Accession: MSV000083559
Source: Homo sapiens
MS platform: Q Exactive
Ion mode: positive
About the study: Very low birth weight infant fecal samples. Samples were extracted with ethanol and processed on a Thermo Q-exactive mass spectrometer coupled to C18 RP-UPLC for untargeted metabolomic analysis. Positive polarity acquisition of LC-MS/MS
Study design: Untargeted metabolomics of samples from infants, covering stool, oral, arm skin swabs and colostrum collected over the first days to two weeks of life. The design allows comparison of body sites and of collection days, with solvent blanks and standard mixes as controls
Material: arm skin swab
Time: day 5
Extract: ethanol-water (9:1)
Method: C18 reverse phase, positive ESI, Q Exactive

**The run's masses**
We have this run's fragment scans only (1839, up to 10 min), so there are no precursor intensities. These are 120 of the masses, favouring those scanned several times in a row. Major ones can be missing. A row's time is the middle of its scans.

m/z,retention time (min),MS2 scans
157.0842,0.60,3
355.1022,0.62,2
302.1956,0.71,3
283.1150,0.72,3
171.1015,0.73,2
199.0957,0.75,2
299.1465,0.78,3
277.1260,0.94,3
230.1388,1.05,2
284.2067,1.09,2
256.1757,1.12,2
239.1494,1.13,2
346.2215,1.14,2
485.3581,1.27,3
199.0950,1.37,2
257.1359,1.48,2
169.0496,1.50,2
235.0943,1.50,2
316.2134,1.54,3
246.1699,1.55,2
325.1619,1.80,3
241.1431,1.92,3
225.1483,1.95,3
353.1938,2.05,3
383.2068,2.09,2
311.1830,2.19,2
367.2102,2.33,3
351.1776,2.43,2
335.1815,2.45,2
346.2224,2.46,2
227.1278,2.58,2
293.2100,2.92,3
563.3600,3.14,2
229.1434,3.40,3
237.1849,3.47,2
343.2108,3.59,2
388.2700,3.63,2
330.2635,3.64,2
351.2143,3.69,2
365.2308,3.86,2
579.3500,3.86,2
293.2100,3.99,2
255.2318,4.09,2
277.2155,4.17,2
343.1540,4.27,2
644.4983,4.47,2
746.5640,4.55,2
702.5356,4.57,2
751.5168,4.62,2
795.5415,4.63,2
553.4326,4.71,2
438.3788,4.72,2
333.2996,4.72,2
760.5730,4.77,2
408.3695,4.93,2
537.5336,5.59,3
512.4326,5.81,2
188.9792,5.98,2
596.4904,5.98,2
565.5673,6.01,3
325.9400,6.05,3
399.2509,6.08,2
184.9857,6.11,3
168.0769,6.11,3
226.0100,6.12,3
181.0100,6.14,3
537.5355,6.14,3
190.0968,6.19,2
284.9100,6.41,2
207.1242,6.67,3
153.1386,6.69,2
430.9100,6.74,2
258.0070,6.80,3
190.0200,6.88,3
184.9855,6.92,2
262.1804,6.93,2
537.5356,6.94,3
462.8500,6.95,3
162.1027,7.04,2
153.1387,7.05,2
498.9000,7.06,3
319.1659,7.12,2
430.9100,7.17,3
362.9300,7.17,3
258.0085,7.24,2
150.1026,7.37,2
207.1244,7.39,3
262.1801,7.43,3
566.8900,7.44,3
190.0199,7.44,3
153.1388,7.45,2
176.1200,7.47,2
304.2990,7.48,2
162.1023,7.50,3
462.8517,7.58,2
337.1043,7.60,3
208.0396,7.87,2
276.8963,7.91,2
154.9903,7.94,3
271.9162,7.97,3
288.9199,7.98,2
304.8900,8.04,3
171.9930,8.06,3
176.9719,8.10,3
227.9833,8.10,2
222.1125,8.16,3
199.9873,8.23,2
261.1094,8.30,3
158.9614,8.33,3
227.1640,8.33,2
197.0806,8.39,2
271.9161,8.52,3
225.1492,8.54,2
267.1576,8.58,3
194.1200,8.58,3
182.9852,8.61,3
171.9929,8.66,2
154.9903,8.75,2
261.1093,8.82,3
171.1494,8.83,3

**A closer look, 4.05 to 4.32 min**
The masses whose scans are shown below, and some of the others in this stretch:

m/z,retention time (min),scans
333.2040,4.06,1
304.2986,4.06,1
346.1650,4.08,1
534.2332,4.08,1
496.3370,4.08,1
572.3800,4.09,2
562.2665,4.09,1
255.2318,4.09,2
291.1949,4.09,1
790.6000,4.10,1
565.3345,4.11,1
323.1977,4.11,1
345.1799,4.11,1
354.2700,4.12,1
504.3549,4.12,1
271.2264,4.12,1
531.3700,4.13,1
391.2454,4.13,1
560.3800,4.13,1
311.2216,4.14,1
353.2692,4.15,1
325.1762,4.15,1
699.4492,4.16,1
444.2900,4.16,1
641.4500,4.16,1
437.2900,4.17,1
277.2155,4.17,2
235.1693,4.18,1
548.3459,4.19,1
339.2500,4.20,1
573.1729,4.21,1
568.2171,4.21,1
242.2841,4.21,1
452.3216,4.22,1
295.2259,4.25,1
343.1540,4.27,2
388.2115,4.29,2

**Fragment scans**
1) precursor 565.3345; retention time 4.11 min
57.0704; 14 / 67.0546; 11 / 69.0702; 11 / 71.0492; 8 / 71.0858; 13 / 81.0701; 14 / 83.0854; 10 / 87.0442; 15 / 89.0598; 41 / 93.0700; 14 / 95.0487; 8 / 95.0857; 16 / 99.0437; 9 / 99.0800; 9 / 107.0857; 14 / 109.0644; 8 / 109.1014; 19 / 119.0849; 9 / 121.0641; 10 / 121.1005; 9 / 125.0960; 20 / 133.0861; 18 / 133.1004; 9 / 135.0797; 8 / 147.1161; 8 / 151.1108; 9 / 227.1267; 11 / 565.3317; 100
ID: Best ion formula, uncertain: C29H50NaO9+. Another ion of the same compound would help confirm this. (p = 0.71).
Fragment ions: 57.0704: C4H9+; 67.0546: C5H7+; 69.0702: C5H9+; 71.0492: C4H7O+; 71.0858: C5H11+; 81.0701: C6H9+; 83.0854: C6H11+; 87.0442: C4H7O2+; 89.0598: C4H9O2+; 93.0700: C7H9+; 95.0487: C6H7O+; 95.0857: C7H11+; 99.0437: C5H7O2+; 99.0800: C6H11O+; 107.0857: C8H11+; 109.0644: C7H9O+; 109.1014: C8H13+; 119.0849: C9H11+; 121.0641: C8H9O+; 121.1005: C9H13+; 125.0960: C8H13O+; 133.0861: C6H13O3+; 133.1004: C10H13+; 135.0797: C9H11O+; 147.1161: C11H15+; 151.1108: C10H15O+; 565.3317: precursor

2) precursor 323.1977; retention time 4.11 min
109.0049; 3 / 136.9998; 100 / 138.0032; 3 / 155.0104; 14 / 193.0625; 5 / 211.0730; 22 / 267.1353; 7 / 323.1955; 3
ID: Likely butyl 3-dibutoxyphosphorylpropanoate, CCCCOC(=O)CCP(=O)(OCCCC)OCCCC (C15H31O5P, [M+H]+). (p = 0.73). Likely class: Organic phosphonic acids and derivatives.
Fragment ions: 136.9998: C3H6O4P+ (C12H26O lost); 155.0104: C3H8O5P+ (C12H24 lost); 193.0625: C7H14O4P+ (C8H18O lost); 211.0730: C7H16O5P+ (C8H16 lost); 267.1353: C11H24O5P+ (C4H8 lost); 323.1955: precursor
Chance of each structure for C15H31O5P [M+H]+: butyl 3-dibutoxyphosphorylpropanoate, CCCCOC(=O)CCP(=O)(OCCCC)OCCCC 0.73; not listed 0.27

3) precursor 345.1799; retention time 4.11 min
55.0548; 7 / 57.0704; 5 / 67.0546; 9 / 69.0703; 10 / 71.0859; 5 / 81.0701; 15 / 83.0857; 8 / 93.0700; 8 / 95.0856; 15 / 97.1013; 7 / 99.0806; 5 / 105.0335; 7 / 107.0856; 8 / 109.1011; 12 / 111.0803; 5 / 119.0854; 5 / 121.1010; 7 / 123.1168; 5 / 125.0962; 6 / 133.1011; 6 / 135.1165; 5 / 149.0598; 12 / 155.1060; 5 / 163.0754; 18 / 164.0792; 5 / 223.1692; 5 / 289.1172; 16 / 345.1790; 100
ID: Appears at about the same time as scan 2, and together they fit one molecule, C15H31O5P, as [M+H]+ there and [M+Na]+ here. [M+Na]+ of C15H31O5P; best candidate, uncertain: butyl 3-dibutoxyphosphorylpropanoate, CCCCOC(=O)CCP(=O)(OCCCC)OCCCC. (p = 0.68). Likely class: Organic phosphonic acids and derivatives. Another ion of the same compound would help confirm this.
Fragment ions: 55.0548: C4H7+; 57.0704: C4H9+; 67.0546: C5H7+; 69.0703: C5H9+; 71.0859: C5H11+; 81.0701: C6H9+; 83.0857: C6H11+; 93.0700: C7H9+; 95.0856: C7H11+; 97.1013: C7H13+; 99.0806: C6H11O+; 105.0335: C7H5O+; 107.0856: C8H11+; 109.1011: C8H13+; 111.0803: C7H11O+; 119.0854: C9H11+; 121.1010: C9H13+; 123.1168: C9H15+; 125.0962: C8H13O+; 133.1011: C10H13+; 135.1165: C10H15+; 149.0598: C9H9O2+; 155.1060: C9H15O2+; 163.0754: C10H11O2+; 223.1692: C14H23O2+; 289.1172: C11H23NaO5P+ (C4H8 lost); 345.1790: precursor

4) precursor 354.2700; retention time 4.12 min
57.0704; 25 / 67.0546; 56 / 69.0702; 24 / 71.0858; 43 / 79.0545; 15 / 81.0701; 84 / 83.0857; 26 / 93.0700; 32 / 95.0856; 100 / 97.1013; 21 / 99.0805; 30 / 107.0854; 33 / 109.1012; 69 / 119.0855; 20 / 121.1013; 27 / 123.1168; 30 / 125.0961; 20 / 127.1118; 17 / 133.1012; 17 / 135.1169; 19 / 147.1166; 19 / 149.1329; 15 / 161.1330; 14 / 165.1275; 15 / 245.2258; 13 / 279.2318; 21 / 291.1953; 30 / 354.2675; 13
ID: Best ion formula, uncertain: C21H37O4+. The selected precursor is its M+1 isotope peak. (p = 0.69)

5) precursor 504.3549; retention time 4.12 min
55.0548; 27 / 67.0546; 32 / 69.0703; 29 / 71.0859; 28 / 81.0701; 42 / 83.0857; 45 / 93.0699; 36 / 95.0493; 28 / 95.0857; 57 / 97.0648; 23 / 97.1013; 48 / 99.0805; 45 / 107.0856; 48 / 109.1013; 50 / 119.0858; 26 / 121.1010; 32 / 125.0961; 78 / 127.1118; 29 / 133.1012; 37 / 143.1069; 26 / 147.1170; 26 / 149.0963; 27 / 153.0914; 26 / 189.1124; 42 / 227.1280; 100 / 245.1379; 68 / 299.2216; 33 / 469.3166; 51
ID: Best ion formula, uncertain: C26H50NO8+.
Fragment ions: 55.0548: C4H7+; 67.0546: C5H7+; 69.0703: C5H9+; 71.0859: C5H11+; 81.0701: C6H9+; 83.0857: C6H11+; 93.0699: C7H9+; 95.0493: C6H7O+; 95.0857: C7H11+; 97.0648: C6H9O+; 97.1013: C7H13+; 99.0805: C6H11O+; 107.0856: C8H11+; 109.1013: C8H13+; 119.0858: C9H11+; 121.1010: C9H13+; 125.0961: C8H13O+; 127.1118: C8H15O+; 133.1012: C10H13+; 143.1069: C8H15O2+; 147.1170: C11H15+; 149.0963: C10H13O+; 153.0914: C9H13O2+; 189.1124: C9H17O4+; 227.1280: C12H19O4+; 245.1379: C12H21O5+; 299.2216: C17H31O4+; 469.3166: C26H45O7+ (H2O + NH3 lost)

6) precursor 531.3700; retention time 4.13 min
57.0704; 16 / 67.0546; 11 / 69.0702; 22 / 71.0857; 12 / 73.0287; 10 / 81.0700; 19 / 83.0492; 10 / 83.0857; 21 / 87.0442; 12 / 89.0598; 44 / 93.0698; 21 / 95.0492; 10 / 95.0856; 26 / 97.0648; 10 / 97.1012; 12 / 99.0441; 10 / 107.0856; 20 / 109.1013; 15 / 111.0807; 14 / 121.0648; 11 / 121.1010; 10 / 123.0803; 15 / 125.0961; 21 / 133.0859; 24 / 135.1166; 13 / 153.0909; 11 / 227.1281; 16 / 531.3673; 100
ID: By mass alone: 135.1166 C10H15+, 121.1010 C9H13+, 109.1013 C8H13+, 107.0856 C8H11+, 97.1012 C7H13+, 95.0856 C7H11+, 93.0698 C7H9+, 89.0598 C4H9O2+, 87.0442 C4H7O2+, 83.0857 C6H11+, 81.0700 C6H9+, 73.0287 C3H5O2+, 71.0857 C5H11+, 69.0702 C5H9+, 67.0546 C5H7+, 57.0704 C4H9+. Possible markers: 89.0598 (polyethylene glycol unit). No formula scored well. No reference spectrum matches.

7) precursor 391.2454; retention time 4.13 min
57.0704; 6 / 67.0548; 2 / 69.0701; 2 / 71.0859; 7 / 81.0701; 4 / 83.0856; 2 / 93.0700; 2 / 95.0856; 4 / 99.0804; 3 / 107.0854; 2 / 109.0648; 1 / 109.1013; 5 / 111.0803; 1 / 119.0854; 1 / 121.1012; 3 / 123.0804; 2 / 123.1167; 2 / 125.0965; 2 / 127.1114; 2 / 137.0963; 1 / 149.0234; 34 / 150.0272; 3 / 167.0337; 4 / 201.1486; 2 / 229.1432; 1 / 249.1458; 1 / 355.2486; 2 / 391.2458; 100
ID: C21H36NaO5+; most likely C21H36O5 as [M+Na]+. No structure assigned. This scan alone may not settle the call. (p = 0.88).
Fragment ions: 57.0704: C4H9+; 67.0548: C5H7+; 69.0701: C5H9+; 71.0859: C5H11+; 81.0701: C6H9+; 83.0856: C6H11+; 93.0700: C7H9+; 95.0856: C7H11+; 99.0804: C6H11O+; 107.0854: C8H11+; 109.0648: C7H9O+; 109.1013: C8H13+; 111.0803: C7H11O+; 119.0854: C9H11+; 121.1012: C9H13+; 123.0804: C8H11O+; 123.1167: C9H15+; 125.0965: C8H13O+; 127.1114: C8H15O+; 137.0963: C9H13O+; 149.0234: C8H5O3+; 167.0337: C8H7O4+; 201.1486: C11H21O3+ (C10H15NaO2 lost); 229.1432: C12H21O4+ (C9H15NaO lost); 249.1458: C13H22NaO3+ (C8H14O2 lost); 355.2486: C20H35O5+ (CHNa lost); 391.2458: precursor

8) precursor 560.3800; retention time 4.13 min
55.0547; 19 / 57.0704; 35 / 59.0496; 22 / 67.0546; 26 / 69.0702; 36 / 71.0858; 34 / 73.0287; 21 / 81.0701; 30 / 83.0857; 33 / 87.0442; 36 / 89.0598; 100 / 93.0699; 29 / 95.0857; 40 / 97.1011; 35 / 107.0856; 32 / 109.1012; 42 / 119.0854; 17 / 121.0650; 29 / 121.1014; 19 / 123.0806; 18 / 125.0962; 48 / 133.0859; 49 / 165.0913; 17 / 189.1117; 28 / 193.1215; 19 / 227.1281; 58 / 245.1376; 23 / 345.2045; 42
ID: C29H54NO9+; most likely C29H50O9 as [M+NH4]+. No structure assigned. This scan alone may not settle the call. (p = 0.71).
Fragment ions: 55.0547: C4H7+; 57.0704: C4H9+; 59.0496: C3H7O+; 67.0546: C5H7+; 69.0702: C5H9+; 71.0858: C5H11+; 73.0287: C3H5O2+; 81.0701: C6H9+; 83.0857: C6H11+; 87.0442: C4H7O2+; 89.0598: C4H9O2+; 93.0699: C7H9+; 95.0857: C7H11+; 97.1011: C7H13+; 107.0856: C8H11+; 109.1012: C8H13+; 119.0854: C9H11+; 121.0650: C8H9O+; 121.1014: C9H13+; 123.0806: C8H11O+; 125.0962: C8H13O+; 133.0859: C6H13O3+; 165.0913: C10H13O2+; 189.1117: C9H17O4+; 193.1215: C12H17O2+; 227.1281: C12H19O4+; 245.1376: C12H21O5+

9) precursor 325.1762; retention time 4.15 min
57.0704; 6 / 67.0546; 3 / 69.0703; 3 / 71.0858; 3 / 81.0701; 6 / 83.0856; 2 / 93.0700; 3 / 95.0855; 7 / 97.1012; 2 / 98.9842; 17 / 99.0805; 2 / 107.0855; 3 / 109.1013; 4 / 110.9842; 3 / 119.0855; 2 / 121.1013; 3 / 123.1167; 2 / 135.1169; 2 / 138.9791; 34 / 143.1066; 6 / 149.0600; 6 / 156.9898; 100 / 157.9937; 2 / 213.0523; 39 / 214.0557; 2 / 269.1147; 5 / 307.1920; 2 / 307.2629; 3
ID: C14H30O6P+; most likely C14H29O6P as [M+H]+. No structure assigned. (p = 0.88). Likely class: Organic phosphonic acids and derivatives.
Fragment ions: 57.0704: C4H9+; 81.0701: C6H9+; 95.0855: C7H11+; 98.9842: H4O4P+; 109.1013: C8H13+; 138.9791: C2H4O5P+ (C12H26O lost); 143.1066: C8H15O2+ (C6H15O4P lost); 149.0600: C9H9O2+; 156.9898: C2H6O6P+ (C12H24 lost); 213.0523: C6H14O6P+ (C8H16 lost); 269.1147: C10H22O6P+ (C4H8 lost)

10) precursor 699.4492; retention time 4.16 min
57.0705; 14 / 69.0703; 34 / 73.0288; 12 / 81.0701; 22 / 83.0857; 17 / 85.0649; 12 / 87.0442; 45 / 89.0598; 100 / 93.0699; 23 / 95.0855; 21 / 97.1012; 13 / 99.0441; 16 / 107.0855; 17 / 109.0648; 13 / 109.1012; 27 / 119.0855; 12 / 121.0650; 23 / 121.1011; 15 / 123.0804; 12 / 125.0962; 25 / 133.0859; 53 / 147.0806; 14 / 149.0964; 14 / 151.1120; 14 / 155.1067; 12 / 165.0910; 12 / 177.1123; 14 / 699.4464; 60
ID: By mass alone: 149.0964 C10H13O+, 121.1011 C9H13+, 119.0855 C9H11+, 109.1012 C8H13+, 107.0855 C8H11+, 97.1012 C7H13+, 95.0855 C7H11+, 93.0699 C7H9+, 89.0598 C4H9O2+, 87.0442 C4H7O2+, 83.0857 C6H11+, 81.0701 C6H9+, 73.0288 C3H5O2+, 69.0703 C5H9+, 57.0705 C4H9+. Possible markers: 89.0598 (polyethylene glycol unit). Candidate ion formulas, none certain: C41H63O9+ 0.09. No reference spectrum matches.

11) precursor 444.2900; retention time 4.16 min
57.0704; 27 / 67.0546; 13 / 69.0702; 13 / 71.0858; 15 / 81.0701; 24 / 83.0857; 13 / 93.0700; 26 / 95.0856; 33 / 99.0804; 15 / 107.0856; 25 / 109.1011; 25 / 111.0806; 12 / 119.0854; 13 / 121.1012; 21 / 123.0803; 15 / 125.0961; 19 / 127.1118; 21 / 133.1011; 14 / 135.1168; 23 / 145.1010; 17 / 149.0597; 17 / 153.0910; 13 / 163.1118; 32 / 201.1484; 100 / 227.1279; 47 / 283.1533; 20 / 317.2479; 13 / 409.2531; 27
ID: Mass differences fit H2O + NH3 to 409.2531. By mass alone: 145.1010 C11H13+, 135.1168 C10H15+, 133.1011 C10H13+, 121.1012 C9H13+, 119.0854 C9H11+, 109.1011 C8H13+, 107.0856 C8H11+, 95.0856 C7H11+, 93.0700 C7H9+, 83.0857 C6H11+, 81.0701 C6H9+, 71.0858 C5H11+, 69.0702 C5H9+, 67.0546 C5H7+, 57.0704 C4H9+. No formula scored well. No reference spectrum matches.

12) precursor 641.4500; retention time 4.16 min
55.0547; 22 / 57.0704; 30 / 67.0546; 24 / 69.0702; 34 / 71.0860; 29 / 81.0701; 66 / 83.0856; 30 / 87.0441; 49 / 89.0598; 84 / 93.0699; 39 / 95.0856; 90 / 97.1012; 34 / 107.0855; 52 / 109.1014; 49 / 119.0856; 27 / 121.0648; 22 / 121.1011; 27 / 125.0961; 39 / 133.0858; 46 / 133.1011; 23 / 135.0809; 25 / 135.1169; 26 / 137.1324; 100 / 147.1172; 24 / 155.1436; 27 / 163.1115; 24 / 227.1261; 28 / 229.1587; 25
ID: By mass alone: 155.1436 C10H19O+, 147.1172 C11H15+, 137.1324 C10H17+, 135.1169 C10H15+, 135.0809 C9H11O+, 133.1011 C10H13+, 121.1011 C9H13+, 119.0856 C9H11+, 109.1014 C8H13+, 107.0855 C8H11+, 97.1012 C7H13+, 95.0856 C7H11+, 93.0699 C7H9+, 89.0598 C4H9O2+, 87.0441 C4H7O2+, 83.0856 C6H11+, 81.0701 C6H9+, 71.0860 C5H11+, 69.0702 C5H9+, 67.0546 C5H7+, 57.0704 C4H9+, 55.0547 C4H7+. Possible markers: 89.0598 (polyethylene glycol unit). Candidate ion formulas, none certain: C32H65O12+ 0.13. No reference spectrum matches.

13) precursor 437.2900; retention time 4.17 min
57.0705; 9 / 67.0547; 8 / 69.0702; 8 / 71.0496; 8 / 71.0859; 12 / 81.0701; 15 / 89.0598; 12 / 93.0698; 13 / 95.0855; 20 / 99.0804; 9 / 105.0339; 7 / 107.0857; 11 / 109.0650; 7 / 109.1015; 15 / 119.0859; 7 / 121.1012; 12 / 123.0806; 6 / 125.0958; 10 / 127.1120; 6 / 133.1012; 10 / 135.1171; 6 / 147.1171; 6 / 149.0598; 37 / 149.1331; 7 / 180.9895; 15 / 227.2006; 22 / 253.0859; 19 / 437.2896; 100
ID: Tentatively 2-[2-(2-dodecanoyloxyethoxy)ethoxy]ethyl benzoate, CCCCCCCCCCCC(=O)OCCOCCOCCOC(=O)c1ccccc1 or a related isomer (C25H40O6, [M+H]+). (p = 0.59).
Fragment ions: 57.0705: C4H9+; 67.0547: C5H7+; 69.0702: C5H9+; 71.0496: C4H7O+; 71.0859: C5H11+; 81.0701: C6H9+; 93.0698: C7H9+; 95.0855: C7H11+; 99.0804: C6H11O+; 105.0339: C7H5O+; 107.0857: C8H11+; 109.0650: C7H9O+; 109.1015: C8H13+; 119.0859: C9H11+; 121.1012: C9H13+; 123.0806: C8H11O+; 125.0958: C8H13O+; 127.1120: C8H15O+; 133.1012: C10H13+; 135.1171: C10H15+; 147.1171: C11H15+; 149.0598: C9H9O2+; 149.1331: C11H17+; 227.2006: C14H27O2+; 437.2896: precursor

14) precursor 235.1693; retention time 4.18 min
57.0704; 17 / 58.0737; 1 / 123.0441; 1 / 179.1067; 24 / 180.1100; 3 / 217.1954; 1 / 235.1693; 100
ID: Likely 3,5-Ditert-butyl-4-hydroxybenzaldehyde, CC(C)(C)c1cc(C=O)cc(C(C)(C)C)c1O (C15H22O2, [M+H]+). (p = 0.88).
Fragment ions: 57.0704: C4H9+ from *C(C)(C)C; 123.0441: C7H7O2+ (C8H16 lost); 179.1067: C11H15O2+ from *c1cc(C=O)cc(C(C)(C)C)c1O; 235.1693: precursor
Chance of each structure for C15H22O2 [M+H]+: 3,5-Ditert-butyl-4-hydroxybenzaldehyde, CC(C)(C)c1cc(C=O)cc(C(C)(C)C)c1O 0.88; 3,5-Di-tert-butylsalicylaldehyde, CC(C)(C)c1cc(C=O)c(O)c(C(C)(C)C)c1 0.06; not listed 0.06

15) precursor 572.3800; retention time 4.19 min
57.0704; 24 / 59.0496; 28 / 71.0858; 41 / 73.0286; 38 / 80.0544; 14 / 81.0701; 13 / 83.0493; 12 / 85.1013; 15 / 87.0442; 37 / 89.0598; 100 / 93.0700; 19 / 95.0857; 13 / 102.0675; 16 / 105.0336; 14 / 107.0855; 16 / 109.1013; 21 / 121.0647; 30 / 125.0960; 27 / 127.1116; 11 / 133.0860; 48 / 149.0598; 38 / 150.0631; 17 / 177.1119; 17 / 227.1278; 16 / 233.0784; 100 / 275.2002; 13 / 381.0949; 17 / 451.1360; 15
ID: By mass alone: 109.1013 C8H13+, 107.0855 C8H11+, 95.0857 C7H11+, 93.0700 C7H9+, 89.0598 C4H9O2+, 87.0442 C4H7O2+, 85.1013 C6H13+, 81.0701 C6H9+, 73.0286 C3H5O2+, 71.0858 C5H11+, 59.0496 C3H7O+, 57.0704 C4H9+. Possible markers: 89.0598 (polyethylene glycol unit). No formula scored well. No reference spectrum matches.

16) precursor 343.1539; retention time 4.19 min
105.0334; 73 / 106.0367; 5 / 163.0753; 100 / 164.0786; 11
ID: [M+H]+ of C20H22O5; best candidate, uncertain: Di(propylene glycol) dibenzoate, CC(COCC(C)OC(=O)c1ccccc1)OC(=O)c1ccccc1. (p = 0.61). Likely class: Benzene and substituted derivatives.
Fragment ions: 105.0334: C7H5O+; 163.0753: C10H11O2+ (C10H12O3 lost)
Chance of each structure for C20H22O5 [M+H]+: Di(propylene glycol) dibenzoate, CC(COCC(C)OC(=O)c1ccccc1)OC(=O)c1ccccc1 0.61; 2-(2-benzoyloxypropoxy)propyl benzoate, CC(COC(=O)c1ccccc1)OCC(C)OC(=O)c1ccccc1 0.11; 3-(3-benzoyloxypropoxy)propyl benzoate, O=C(OCCCOCCCOC(=O)c1ccccc1)c1ccccc1 0.10; 2-(1-benzoyloxypropan-2-yloxy)propyl benzoate, CC(COC(=O)c1ccccc1)OC(C)COC(=O)c1ccccc1 0.09; not listed 0.09

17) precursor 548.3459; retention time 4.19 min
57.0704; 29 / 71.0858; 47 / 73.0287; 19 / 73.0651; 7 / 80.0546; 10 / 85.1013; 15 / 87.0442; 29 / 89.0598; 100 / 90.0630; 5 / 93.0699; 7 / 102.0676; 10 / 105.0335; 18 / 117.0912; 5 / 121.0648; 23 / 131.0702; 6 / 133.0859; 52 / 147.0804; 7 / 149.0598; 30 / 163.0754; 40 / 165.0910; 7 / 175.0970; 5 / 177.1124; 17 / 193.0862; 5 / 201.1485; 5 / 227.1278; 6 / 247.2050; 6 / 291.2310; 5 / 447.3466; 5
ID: Best ion formula, uncertain: C27H50NO10+.
Fragment ions: 57.0704: C4H9+; 71.0858: C5H11+; 73.0287: C3H5O2+; 73.0651: C4H9O+; 85.1013: C6H13+; 87.0442: C4H7O2+; 89.0598: C4H9O2+; 93.0699: C7H9+; 105.0335: C7H5O+; 117.0912: C6H13O2+; 121.0648: C8H9O+; 131.0702: C6H11O3+; 133.0859: C6H13O3+; 147.0804: C10H11O+; 149.0598: C9H9O2+; 163.0754: C10H11O2+; 165.0910: C10H13O2+; 175.0970: C8H15O4+; 177.1124: C8H17O4+; 193.0862: C11H13O3+; 201.1485: C11H21O3+; 227.1278: C12H19O4+; 247.2050: C17H27O+; 291.2310: C19H31O2+

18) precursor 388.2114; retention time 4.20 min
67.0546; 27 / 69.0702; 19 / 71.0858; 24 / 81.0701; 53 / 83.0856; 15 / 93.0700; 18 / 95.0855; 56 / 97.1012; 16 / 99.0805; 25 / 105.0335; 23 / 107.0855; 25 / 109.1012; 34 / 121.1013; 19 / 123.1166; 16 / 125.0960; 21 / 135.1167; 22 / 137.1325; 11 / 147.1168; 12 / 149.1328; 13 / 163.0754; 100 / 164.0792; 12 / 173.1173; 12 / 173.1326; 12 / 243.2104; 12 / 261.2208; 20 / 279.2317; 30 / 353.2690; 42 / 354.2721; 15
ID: Ion formula C22H30NO5+; adduct and structure open. This scan alone may not settle the call. (p = 0.96).
Fragment ions: 67.0546: C5H7+; 69.0702: C5H9+; 71.0858: C5H11+; 81.0701: C6H9+; 83.0856: C6H11+; 93.0700: C7H9+; 95.0855: C7H11+; 97.1012: C7H13+; 99.0805: C6H11O+; 105.0335: C7H5O+; 107.0855: C8H11+; 109.1012: C8H13+; 121.1013: C9H13+; 123.1166: C9H15+; 125.0960: C8H13O+; 135.1167: C10H15+; 137.1325: C10H17+; 147.1168: C11H15+; 149.1328: C11H17+; 163.0754: C10H11O2+; 173.1173: C9H17O3+; 173.1326: C13H17+; 243.2104: C18H27+ (C4H3NO5 lost)

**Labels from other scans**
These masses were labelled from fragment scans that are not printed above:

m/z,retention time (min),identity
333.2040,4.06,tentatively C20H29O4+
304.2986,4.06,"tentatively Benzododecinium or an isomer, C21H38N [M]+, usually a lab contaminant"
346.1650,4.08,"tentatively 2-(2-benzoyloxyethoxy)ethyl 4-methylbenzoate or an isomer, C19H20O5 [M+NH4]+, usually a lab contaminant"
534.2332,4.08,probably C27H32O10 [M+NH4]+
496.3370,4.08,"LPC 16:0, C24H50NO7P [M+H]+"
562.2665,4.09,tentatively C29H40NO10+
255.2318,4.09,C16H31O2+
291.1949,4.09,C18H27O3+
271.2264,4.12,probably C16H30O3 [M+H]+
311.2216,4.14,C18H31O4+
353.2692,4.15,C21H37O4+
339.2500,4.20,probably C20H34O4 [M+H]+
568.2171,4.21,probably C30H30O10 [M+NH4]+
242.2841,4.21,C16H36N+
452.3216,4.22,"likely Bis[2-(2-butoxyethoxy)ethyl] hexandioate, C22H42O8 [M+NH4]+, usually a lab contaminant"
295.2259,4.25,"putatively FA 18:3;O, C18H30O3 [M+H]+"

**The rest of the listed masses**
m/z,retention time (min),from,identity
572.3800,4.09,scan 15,no label
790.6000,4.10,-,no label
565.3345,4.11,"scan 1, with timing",probably [M+Na]+ of the molecule that gives 560.3800 (C29H50O9)
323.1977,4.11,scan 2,"likely butyl 3-dibutoxyphosphorylpropanoate, C15H31O5P [M+H]+, usually a lab contaminant"
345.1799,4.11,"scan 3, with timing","probably [M+Na]+ of the molecule that gives 323.1977 (likely butyl 3-dibutoxyphosphorylpropanoate), usually a lab contaminant"
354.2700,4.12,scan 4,perhaps an isotope peak of C21H37O4+
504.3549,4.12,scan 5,tentatively C26H50NO8+
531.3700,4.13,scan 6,no label
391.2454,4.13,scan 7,probably C21H36O5 [M+Na]+
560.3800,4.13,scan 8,probably C29H50O9 [M+NH4]+
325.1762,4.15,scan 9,probably C14H29O6P [M+H]+
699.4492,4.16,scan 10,no label
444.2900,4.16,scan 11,no label
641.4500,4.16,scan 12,no label
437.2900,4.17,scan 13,"tentatively 2-[2-(2-dodecanoyloxyethoxy)ethoxy]ethyl benzoate or an isomer, C25H40O6 [M+H]+, usually a lab contaminant"
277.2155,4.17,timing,probably [M+H-H2O]+ of the molecule that gives 295.2259 (putatively FA 18:3;O)
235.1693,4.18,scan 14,"likely 3,5-Ditert-butyl-4-hydroxybenzaldehyde, C15H22O2 [M+H]+, usually a lab contaminant"
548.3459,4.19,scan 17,tentatively C27H50NO10+
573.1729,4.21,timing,probably [M+Na]+ of the molecule that gives 568.2171 (C30H30O10)
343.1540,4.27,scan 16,"tentatively Di(propylene glycol) dibenzoate, C20H22O5 [M+H]+, usually a lab contaminant"
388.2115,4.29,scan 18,probably C22H30NO5+

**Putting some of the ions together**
- At 4.11 min, 2 masses probably come from one molecule, likely butyl 3-dibutoxyphosphorylpropanoate (C15H31O5P), usually a lab contaminant: 323.1977 [M+H]+ and 345.1799 [M+Na]+.
- At 4.13 min, 2 masses probably come from one molecule, C29H50O9: 560.3800 [M+NH4]+ and 565.3345 [M+Na]+.
- At 4.21 min, 2 masses probably come from one molecule, C30H30O10: 568.2171 [M+NH4]+ and 573.1729 [M+Na]+.
- At 4.25 min, 2 masses probably come from one molecule, putatively FA 18:3;O (C18H30O3): 295.2259 [M+H]+ and 277.2155 [M+H-H2O]+.